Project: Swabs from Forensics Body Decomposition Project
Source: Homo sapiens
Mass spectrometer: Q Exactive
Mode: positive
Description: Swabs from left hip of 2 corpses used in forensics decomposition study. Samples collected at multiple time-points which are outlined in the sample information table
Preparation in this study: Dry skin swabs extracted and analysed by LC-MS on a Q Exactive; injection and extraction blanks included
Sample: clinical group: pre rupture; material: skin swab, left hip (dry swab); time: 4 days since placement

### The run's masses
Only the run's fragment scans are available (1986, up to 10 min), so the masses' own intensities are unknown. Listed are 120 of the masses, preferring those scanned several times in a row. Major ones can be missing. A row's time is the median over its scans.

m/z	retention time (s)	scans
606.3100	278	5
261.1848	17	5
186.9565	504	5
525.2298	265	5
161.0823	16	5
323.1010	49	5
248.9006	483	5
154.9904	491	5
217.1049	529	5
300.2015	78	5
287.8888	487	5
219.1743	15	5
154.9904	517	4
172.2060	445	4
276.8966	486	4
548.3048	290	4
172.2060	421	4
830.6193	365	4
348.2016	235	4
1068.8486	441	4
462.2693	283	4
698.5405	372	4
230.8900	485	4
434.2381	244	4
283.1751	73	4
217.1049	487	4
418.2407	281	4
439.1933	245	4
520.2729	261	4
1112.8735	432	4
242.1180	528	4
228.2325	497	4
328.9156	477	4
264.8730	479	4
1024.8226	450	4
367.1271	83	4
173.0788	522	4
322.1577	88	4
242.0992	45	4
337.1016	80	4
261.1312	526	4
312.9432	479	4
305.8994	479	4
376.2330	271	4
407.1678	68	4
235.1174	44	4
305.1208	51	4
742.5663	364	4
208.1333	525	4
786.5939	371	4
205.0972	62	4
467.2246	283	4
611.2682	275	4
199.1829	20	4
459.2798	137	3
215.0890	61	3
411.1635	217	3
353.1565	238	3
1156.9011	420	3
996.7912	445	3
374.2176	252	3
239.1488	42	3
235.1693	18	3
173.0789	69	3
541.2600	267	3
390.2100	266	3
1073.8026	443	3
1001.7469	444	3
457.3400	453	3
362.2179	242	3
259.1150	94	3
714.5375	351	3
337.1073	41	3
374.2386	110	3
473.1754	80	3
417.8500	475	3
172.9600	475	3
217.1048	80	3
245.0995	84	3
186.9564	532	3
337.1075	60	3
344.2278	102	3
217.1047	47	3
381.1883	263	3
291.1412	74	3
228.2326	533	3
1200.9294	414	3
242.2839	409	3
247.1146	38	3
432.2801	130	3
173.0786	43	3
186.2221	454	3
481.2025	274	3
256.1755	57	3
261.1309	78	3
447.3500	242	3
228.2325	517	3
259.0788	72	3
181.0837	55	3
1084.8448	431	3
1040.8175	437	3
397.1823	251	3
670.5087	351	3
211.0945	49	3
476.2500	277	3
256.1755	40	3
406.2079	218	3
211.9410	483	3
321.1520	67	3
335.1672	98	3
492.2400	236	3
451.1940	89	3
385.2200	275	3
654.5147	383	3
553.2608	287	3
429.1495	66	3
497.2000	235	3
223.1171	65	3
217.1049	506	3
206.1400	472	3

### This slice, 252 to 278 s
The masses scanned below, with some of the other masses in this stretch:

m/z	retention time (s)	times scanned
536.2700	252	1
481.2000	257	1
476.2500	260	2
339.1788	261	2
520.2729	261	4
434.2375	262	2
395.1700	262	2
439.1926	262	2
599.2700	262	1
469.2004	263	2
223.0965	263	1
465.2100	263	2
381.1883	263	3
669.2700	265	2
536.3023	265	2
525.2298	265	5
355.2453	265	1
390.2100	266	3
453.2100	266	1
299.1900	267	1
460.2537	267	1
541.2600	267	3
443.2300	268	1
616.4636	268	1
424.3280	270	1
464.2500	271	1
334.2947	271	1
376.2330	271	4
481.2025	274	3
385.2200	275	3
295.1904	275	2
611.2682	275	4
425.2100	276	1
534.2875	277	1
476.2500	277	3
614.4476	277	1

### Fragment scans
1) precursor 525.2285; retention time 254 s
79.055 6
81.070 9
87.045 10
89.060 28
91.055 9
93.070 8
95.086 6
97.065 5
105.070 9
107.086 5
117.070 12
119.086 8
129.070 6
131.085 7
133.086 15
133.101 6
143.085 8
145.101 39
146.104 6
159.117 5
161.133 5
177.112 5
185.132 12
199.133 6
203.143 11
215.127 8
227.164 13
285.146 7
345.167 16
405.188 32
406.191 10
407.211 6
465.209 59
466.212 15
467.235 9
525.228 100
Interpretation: Precursor loses C2H4O2 to 465.209, C6H12O6 to 345.167. Formula candidates: C21H37N2O13+ 0.64. Top candidate: [M+H]+ of C21H36N2O13. If C21H37N2O13+: fragment formulas: 465.209 C19H33N2O11+, 405.188 C17H29N2O9+, 345.167 C15H25N2O7+, 285.146 C13H21N2O5+, 227.164 C13H23O3+, 215.127 C11H19O4+, 203.143 C14H19O+, 199.133 C11H19O3+, 185.132 C14H17+, 161.133 C12H17+, 159.117 C12H15+, 145.101 C11H13+, 143.085 C11H11+, 131.085 C10H11+, 129.070 C10H9+, 119.086 C9H11+, 117.070 C9H9+, 107.086 C8H11+, 105.070 C8H9+, 97.065 C6H9O+, 95.086 C7H11+, 93.070 C7H9+, 91.055 C7H7+, 89.060 C4H9O2+, 87.045 C4H7O2+, 81.070 C6H9+, 79.055 C6H7+.

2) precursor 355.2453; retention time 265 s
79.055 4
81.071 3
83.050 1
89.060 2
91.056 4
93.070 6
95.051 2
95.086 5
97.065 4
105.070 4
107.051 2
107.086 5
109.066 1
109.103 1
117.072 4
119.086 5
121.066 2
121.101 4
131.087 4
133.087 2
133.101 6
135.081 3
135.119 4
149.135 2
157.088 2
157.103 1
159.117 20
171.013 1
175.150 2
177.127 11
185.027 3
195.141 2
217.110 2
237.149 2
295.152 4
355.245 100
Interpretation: Tentative composition C18H36NaO5+. This ion alone may not settle the call.
Fragment ions:
  355.245 = C18H36NaO5+ precursor
  177.127 = C12H17O+
  159.117 = C12H15+
  135.081 = C9H11O+
  121.101 = C9H13+
  119.086 = C9H11+
  107.086 = C8H11+
  105.070 = C8H9+
  97.065 = C6H9O+
  95.086 = C7H11+
  93.070 = C7H9+
  81.071 = C6H9+
  79.055 = C6H7+

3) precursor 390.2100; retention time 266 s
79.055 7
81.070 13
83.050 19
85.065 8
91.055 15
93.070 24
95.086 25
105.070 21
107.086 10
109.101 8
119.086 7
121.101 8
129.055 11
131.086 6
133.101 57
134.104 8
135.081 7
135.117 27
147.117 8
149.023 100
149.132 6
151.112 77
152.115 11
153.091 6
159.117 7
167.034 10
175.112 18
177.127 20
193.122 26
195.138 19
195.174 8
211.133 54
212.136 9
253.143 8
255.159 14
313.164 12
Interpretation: C18H32NO8+; most likely C18H28O8 as [M+NH4]+. No structure assigned.
Fragment ions:
  313.164 = C16H25O6+ loss of C2H7NO2
  255.159 = C14H23O4+
  253.143 = C14H21O4+
  211.133 = C12H19O3+
  195.174 = C13H23O+
  195.138 = C12H19O2+
  193.122 = C12H17O2+
  177.127 = C12H17O+
  175.112 = C12H15O+
  167.034 = C8H7O4+
  159.117 = C12H15+
  153.091 = C9H13O2+
  151.112 = C10H15O+
  149.132 = C11H17+
  149.023 = C8H5O3+
  147.117 = C11H15+
  135.117 = C10H15+
  135.081 = C9H11O+
  131.086 = C10H11+
  129.055 = C6H9O3+
  121.101 = C9H13+
  119.086 = C9H11+
  109.101 = C8H13+
  107.086 = C8H11+
  105.070 = C8H9+
  95.086 = C7H11+
  93.070 = C7H9+
  91.055 = C7H7+
  85.065 = C5H9O+
  83.050 = C5H7O+
  81.070 = C6H9+
  79.055 = C6H7+

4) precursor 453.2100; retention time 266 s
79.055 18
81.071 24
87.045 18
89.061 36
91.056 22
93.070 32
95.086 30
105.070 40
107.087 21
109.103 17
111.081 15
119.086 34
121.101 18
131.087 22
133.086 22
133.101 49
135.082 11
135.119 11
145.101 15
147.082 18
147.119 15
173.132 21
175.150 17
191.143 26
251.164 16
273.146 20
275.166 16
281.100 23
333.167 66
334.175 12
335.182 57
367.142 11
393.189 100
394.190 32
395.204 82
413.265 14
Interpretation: Precursor loses C2H4O2 to 393.189, C6H12O6 to 273.146. Low-mass fragments fit 173.132 C13H17+, 145.101 C11H13+, 121.101 C9H13+, 119.086 C9H11+, 111.081 C7H11O+, 105.070 C8H9+, 95.086 C7H11+, 93.070 C7H9+, 79.055 C6H7+.

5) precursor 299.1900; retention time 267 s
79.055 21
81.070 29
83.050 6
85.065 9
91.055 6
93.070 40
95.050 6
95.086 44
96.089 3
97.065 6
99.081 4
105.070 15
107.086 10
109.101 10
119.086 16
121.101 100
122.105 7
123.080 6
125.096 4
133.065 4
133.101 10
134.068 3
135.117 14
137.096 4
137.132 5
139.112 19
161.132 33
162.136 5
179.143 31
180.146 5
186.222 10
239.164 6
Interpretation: Low-mass fragments fit 161.132 C12H17+, 137.132 C10H17+, 135.117 C10H15+, 121.101 C9H13+, 119.086 C9H11+, 109.101 C8H13+, 107.086 C8H11+, 105.070 C8H9+, 97.065 C6H9O+, 95.086 C7H11+, 95.050 C6H7O+, 93.070 C7H9+, 91.055 C7H7+, 85.065 C5H9O+, 83.050 C5H7O+, 81.070 C6H9+, 79.055 C6H7+. Formula candidates: C14H27N4OS+ 0.33.

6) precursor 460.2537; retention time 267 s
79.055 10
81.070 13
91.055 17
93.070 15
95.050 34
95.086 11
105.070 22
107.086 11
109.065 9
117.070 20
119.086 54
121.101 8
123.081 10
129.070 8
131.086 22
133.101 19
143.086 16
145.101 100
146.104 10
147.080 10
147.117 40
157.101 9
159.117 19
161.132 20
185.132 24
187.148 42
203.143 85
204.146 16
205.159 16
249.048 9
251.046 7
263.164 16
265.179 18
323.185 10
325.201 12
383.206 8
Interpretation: C22H38NO9+; most likely C22H34O9 as [M+NH4]+. No structure assigned.
Fragment ions:
  383.206 = C20H31O7+ loss of C2H7NO2
  325.201 = C18H29O5+
  323.185 = C18H27O5+
  265.179 = C16H25O3+
  263.164 = C16H23O3+
  205.159 = C14H21O+
  203.143 = C14H19O+
  187.148 = C14H19+
  185.132 = C14H17+
  161.132 = C12H17+
  159.117 = C12H15+
  157.101 = C12H13+
  147.117 = C11H15+
  147.080 = C10H11O+
  145.101 = C11H13+
  143.086 = C11H11+
  131.086 = C10H11+
  129.070 = C10H9+
  123.081 = C8H11O+
  121.101 = C9H13+
  119.086 = C9H11+
  117.070 = C9H9+
  109.065 = C7H9O+
  107.086 = C8H11+
  105.070 = C8H9+
  95.086 = C7H11+
  95.050 = C6H7O+
  93.070 = C7H9+
  91.055 = C7H7+
  81.070 = C6H9+
  79.055 = C6H7+

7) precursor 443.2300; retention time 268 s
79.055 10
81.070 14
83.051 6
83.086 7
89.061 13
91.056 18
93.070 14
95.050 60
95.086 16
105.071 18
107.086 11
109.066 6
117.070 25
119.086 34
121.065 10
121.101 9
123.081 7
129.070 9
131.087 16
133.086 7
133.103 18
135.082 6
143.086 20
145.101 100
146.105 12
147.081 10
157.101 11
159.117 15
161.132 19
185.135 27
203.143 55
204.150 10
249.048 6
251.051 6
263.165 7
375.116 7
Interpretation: C22H35O9+; most likely C22H34O9 as [M+H]+. No structure assigned.
Fragment ions:
  263.165 = C16H23O3+
  203.143 = C14H19O+
  161.132 = C12H17+
  159.117 = C12H15+
  157.101 = C12H13+
  147.081 = C10H11O+
  145.101 = C11H13+
  143.086 = C11H11+
  129.070 = C10H9+
  123.081 = C8H11O+
  121.101 = C9H13+
  121.065 = C8H9O+
  119.086 = C9H11+
  117.070 = C9H9+
  107.086 = C8H11+
  95.086 = C7H11+
  95.050 = C6H7O+
  93.070 = C7H9+
  83.086 = C6H11+
  81.070 = C6H9+
  79.055 = C6H7+

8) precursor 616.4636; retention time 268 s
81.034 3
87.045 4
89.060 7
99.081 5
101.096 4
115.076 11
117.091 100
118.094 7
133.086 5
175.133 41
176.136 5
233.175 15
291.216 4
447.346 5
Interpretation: PPG (10), CC(O)COC(C)COC(C)COC(C)COC(C)COC(C)COC(C)COC(C)COC(C)COC(C)CO or a close isomer (C30H62O11, [M+NH4]+).
Fragment ions:
  233.175 = C12H25O4+
  175.133 = C9H19O3+
  117.091 = C6H13O2+
  115.076 = C6H11O2+
  99.081 = C6H11O+
  89.060 = C4H9O2+
Candidates for C30H62O11 [M+NH4]+, with the chance of each:
  PPG (10), CC(O)COC(C)COC(C)COC(C)COC(C)COC(C)COC(C)COC(C)COC(C)COC(C)CO (0.47)
  CC(O)COC(C)COC(C)COC(C)COC(C)COCC(C)OCC(C)OCC(C)OCC(C)OCC(C)O (0.10)
  none of these (0.43)

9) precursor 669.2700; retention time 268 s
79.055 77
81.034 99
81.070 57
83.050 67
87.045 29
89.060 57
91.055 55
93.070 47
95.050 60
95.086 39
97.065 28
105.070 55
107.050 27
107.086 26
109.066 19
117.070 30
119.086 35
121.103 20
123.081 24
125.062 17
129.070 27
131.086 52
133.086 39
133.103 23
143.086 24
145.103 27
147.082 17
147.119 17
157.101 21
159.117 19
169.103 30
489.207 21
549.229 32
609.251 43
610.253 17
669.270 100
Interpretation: Precursor loses C2H4O2 to 609.251, C6H12O6 to 489.207. Formula candidates: C39H41O10+ 0.56. Top candidate: [M+H]+ of C39H40O10. If C39H41O10+: fragments: 609.251 C37H37O8+, 549.229 C35H33O6+, 489.207 C33H29O4+, 159.117 C12H15+, 157.101 C12H13+, 143.086 C11H11+, 131.086 C10H11+, 129.070 C10H9+, 123.081 C8H11O+, 119.086 C9H11+, 117.070 C9H9+, 107.086 C8H11+, 107.050 C7H7O+, 105.070 C8H9+, 97.065 C6H9O+, 95.086 C7H11+, 95.050 C6H7O+, 93.070 C7H9+, 91.055 C7H7+, 87.045 C4H7O2+, 83.050 C5H7O+, 81.070 C6H9+, 81.034 C5H5O+, 79.055 C6H7+.

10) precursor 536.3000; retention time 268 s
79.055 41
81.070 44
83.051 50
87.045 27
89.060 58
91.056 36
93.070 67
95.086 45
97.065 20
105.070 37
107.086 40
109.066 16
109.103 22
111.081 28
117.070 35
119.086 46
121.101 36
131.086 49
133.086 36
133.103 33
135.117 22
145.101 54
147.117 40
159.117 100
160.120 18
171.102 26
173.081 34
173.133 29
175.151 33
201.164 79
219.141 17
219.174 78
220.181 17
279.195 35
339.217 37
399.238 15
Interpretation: Low-mass fragments fit 173.133 C13H17+, 159.117 C12H15+, 147.117 C11H15+, 145.101 C11H13+, 135.117 C10H15+, 131.086 C10H11+, 121.101 C9H13+, 119.086 C9H11+, 117.070 C9H9+, 111.081 C7H11O+, 107.086 C8H11+, 105.070 C8H9+, 97.065 C6H9O+, 95.086 C7H11+, 93.070 C7H9+, 89.060 C4H9O2+, 87.045 C4H7O2+, 81.070 C6H9+, 79.055 C6H7+. Formula candidates: C25H47NO9P+ 0.14.

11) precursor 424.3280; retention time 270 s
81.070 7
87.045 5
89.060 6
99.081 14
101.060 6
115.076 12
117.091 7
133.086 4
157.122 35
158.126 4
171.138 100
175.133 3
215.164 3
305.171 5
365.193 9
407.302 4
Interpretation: C21H46NO7+; most likely C21H42O7 as [M+NH4]+. No structure assigned.
Fragment ions:
  171.138 = C10H19O2+
  157.122 = C9H17O2+
  117.091 = C6H13O2+
  115.076 = C6H11O2+
  101.060 = C5H9O2+
  99.081 = C6H11O+
  89.060 = C4H9O2+
  87.045 = C4H7O2+
  81.070 = C6H9+
Candidates for C21H42O7 [M+NH4]+, with the chance of each:
  C=CCOCC(C)OCC(C)OCC(C)OCC(C)OCC(C)OCC(C)O (0.17)
  C=CCOCCCOCCCOCCCOCCCOCCCOCCCO (in silico) (0.04)
  none of these (0.79)

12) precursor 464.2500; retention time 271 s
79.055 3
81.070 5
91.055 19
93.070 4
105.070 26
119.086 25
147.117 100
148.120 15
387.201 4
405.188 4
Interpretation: C21H38NO10+; most likely C21H34O10 as [M+NH4]+. No structure assigned.
Fragment ions:
  147.117 = C11H15+
  119.086 = C9H11+
  105.070 = C8H9+
  91.055 = C7H7+
  81.070 = C6H9+

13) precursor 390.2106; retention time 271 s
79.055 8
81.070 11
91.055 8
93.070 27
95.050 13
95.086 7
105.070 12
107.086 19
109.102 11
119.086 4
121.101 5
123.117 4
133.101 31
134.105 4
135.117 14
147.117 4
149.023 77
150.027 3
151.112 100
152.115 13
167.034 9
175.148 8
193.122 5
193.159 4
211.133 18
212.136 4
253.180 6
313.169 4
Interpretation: C18H32NO8+; most likely C18H28O8 as [M+NH4]+. No structure assigned.
Fragment ions:
  253.180 = C15H25O3+
  211.133 = C12H19O3+
  193.159 = C13H21O+
  193.122 = C12H17O2+
  175.148 = C13H19+
  167.034 = C8H7O4+
  151.112 = C10H15O+
  149.023 = C8H5O3+
  147.117 = C11H15+
  135.117 = C10H15+
  121.101 = C9H13+
  119.086 = C9H11+
  109.102 = C8H13+
  107.086 = C8H11+
  105.070 = C8H9+
  95.086 = C7H11+
  95.050 = C6H7O+
  93.070 = C7H9+
  91.055 = C7H7+
  81.070 = C6H9+
  79.055 = C6H7+

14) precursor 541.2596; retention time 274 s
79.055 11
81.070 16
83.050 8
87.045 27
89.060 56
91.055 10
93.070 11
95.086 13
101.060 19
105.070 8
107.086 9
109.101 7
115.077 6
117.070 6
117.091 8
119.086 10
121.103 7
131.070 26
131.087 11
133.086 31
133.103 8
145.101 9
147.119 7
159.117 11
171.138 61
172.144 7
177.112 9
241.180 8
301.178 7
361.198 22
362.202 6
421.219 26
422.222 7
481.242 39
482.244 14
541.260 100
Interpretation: Precursor loses C6H12O6 to 361.198. Low-mass fragments fit 159.117 C12H15+, 145.101 C11H13+, 119.086 C9H11+, 117.091 C6H13O2+, 117.070 C9H9+, 109.101 C8H13+, 107.086 C8H11+, 105.070 C8H9+, 101.060 C5H9O2+, 95.086 C7H11+, 93.070 C7H9+, 91.055 C7H7+, 89.060 C4H9O2+, 87.045 C4H7O2+, 83.050 C5H7O+, 81.070 C6H9+, 79.055 C6H7+.

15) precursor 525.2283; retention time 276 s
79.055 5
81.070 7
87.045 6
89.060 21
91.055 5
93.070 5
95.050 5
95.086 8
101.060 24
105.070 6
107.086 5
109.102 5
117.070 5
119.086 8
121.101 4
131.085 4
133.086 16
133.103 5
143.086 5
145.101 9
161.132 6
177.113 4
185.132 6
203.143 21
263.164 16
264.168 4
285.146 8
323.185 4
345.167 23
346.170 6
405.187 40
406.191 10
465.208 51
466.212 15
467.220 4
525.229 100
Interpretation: C24H38NaO11+; most likely C24H38O11 as [M+Na]+. No structure assigned.
Fragment ions:
  525.229 = C24H38NaO11+ precursor
  465.208 = C22H34NaO9+ loss of C2H4O2
  405.187 = C20H30NaO7+
  345.167 = C18H26NaO5+
  285.146 = C16H22NaO3+
  203.143 = C14H19O+
  185.132 = C14H17+
  161.132 = C12H17+
  145.101 = C11H13+
  143.086 = C11H11+
  131.085 = C10H11+
  121.101 = C9H13+
  119.086 = C9H11+
  117.070 = C9H9+
  109.102 = C8H13+
  107.086 = C8H11+
  105.070 = C8H9+
  101.060 = C5H9O2+
  95.086 = C7H11+
  95.050 = C6H7O+
  93.070 = C7H9+
  91.055 = C7H7+
  89.060 = C4H9O2+
  87.045 = C4H7O2+
  81.070 = C6H9+
  79.055 = C6H7+

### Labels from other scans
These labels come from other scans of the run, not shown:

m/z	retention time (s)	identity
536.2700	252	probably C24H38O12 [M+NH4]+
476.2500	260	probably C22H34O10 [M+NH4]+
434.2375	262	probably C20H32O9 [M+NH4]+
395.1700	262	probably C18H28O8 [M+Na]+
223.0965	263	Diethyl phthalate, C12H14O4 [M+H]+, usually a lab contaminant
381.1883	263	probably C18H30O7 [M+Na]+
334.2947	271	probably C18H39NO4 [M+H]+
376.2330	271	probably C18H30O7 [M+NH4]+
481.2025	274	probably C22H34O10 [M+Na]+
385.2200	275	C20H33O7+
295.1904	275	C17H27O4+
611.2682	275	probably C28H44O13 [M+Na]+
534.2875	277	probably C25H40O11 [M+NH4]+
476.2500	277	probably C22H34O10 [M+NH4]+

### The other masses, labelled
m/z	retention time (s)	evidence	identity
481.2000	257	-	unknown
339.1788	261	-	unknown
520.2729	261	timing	probably [M+NH4]+ of the molecule that gives 525.2298 (C24H38O11)
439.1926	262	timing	probably [M+Na]+ of the molecule that gives 434.2375 (C20H32O9)
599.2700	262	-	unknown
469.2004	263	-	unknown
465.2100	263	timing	probably [M+Na]+ of the molecule that gives 460.2537 (C22H34O9)
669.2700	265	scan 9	unknown
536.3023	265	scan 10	unknown
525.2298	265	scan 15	probably C24H38O11 [M+Na]+
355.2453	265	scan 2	tentatively C18H36NaO5+
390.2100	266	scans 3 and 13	probably C18H28O8 [M+NH4]+
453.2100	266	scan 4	unknown
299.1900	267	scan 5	unknown
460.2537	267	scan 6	probably C22H34O9 [M+NH4]+
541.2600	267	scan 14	unknown
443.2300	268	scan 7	probably C22H34O9 [M+H]+
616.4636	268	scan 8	PPG (10) or an isomer, C30H62O11 [M+NH4]+, usually a lab contaminant
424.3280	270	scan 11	probably C21H42O7 [M+NH4]+
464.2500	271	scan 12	probably C21H34O10 [M+NH4]+
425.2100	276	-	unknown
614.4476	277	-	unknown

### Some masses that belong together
- At 262 s, 2 masses probably come from one molecule, C20H32O9: 434.2375 [M+NH4]+ and 439.1926 [M+Na]+.
- At 265 s, 2 masses probably come from one molecule, C24H38O11: 525.2298 [M+Na]+ and 520.2729 [M+NH4]+.
- At 267 s, 2 masses probably come from one molecule, C22H34O9: 460.2537 [M+NH4]+ and 465.2100 [M+Na]+.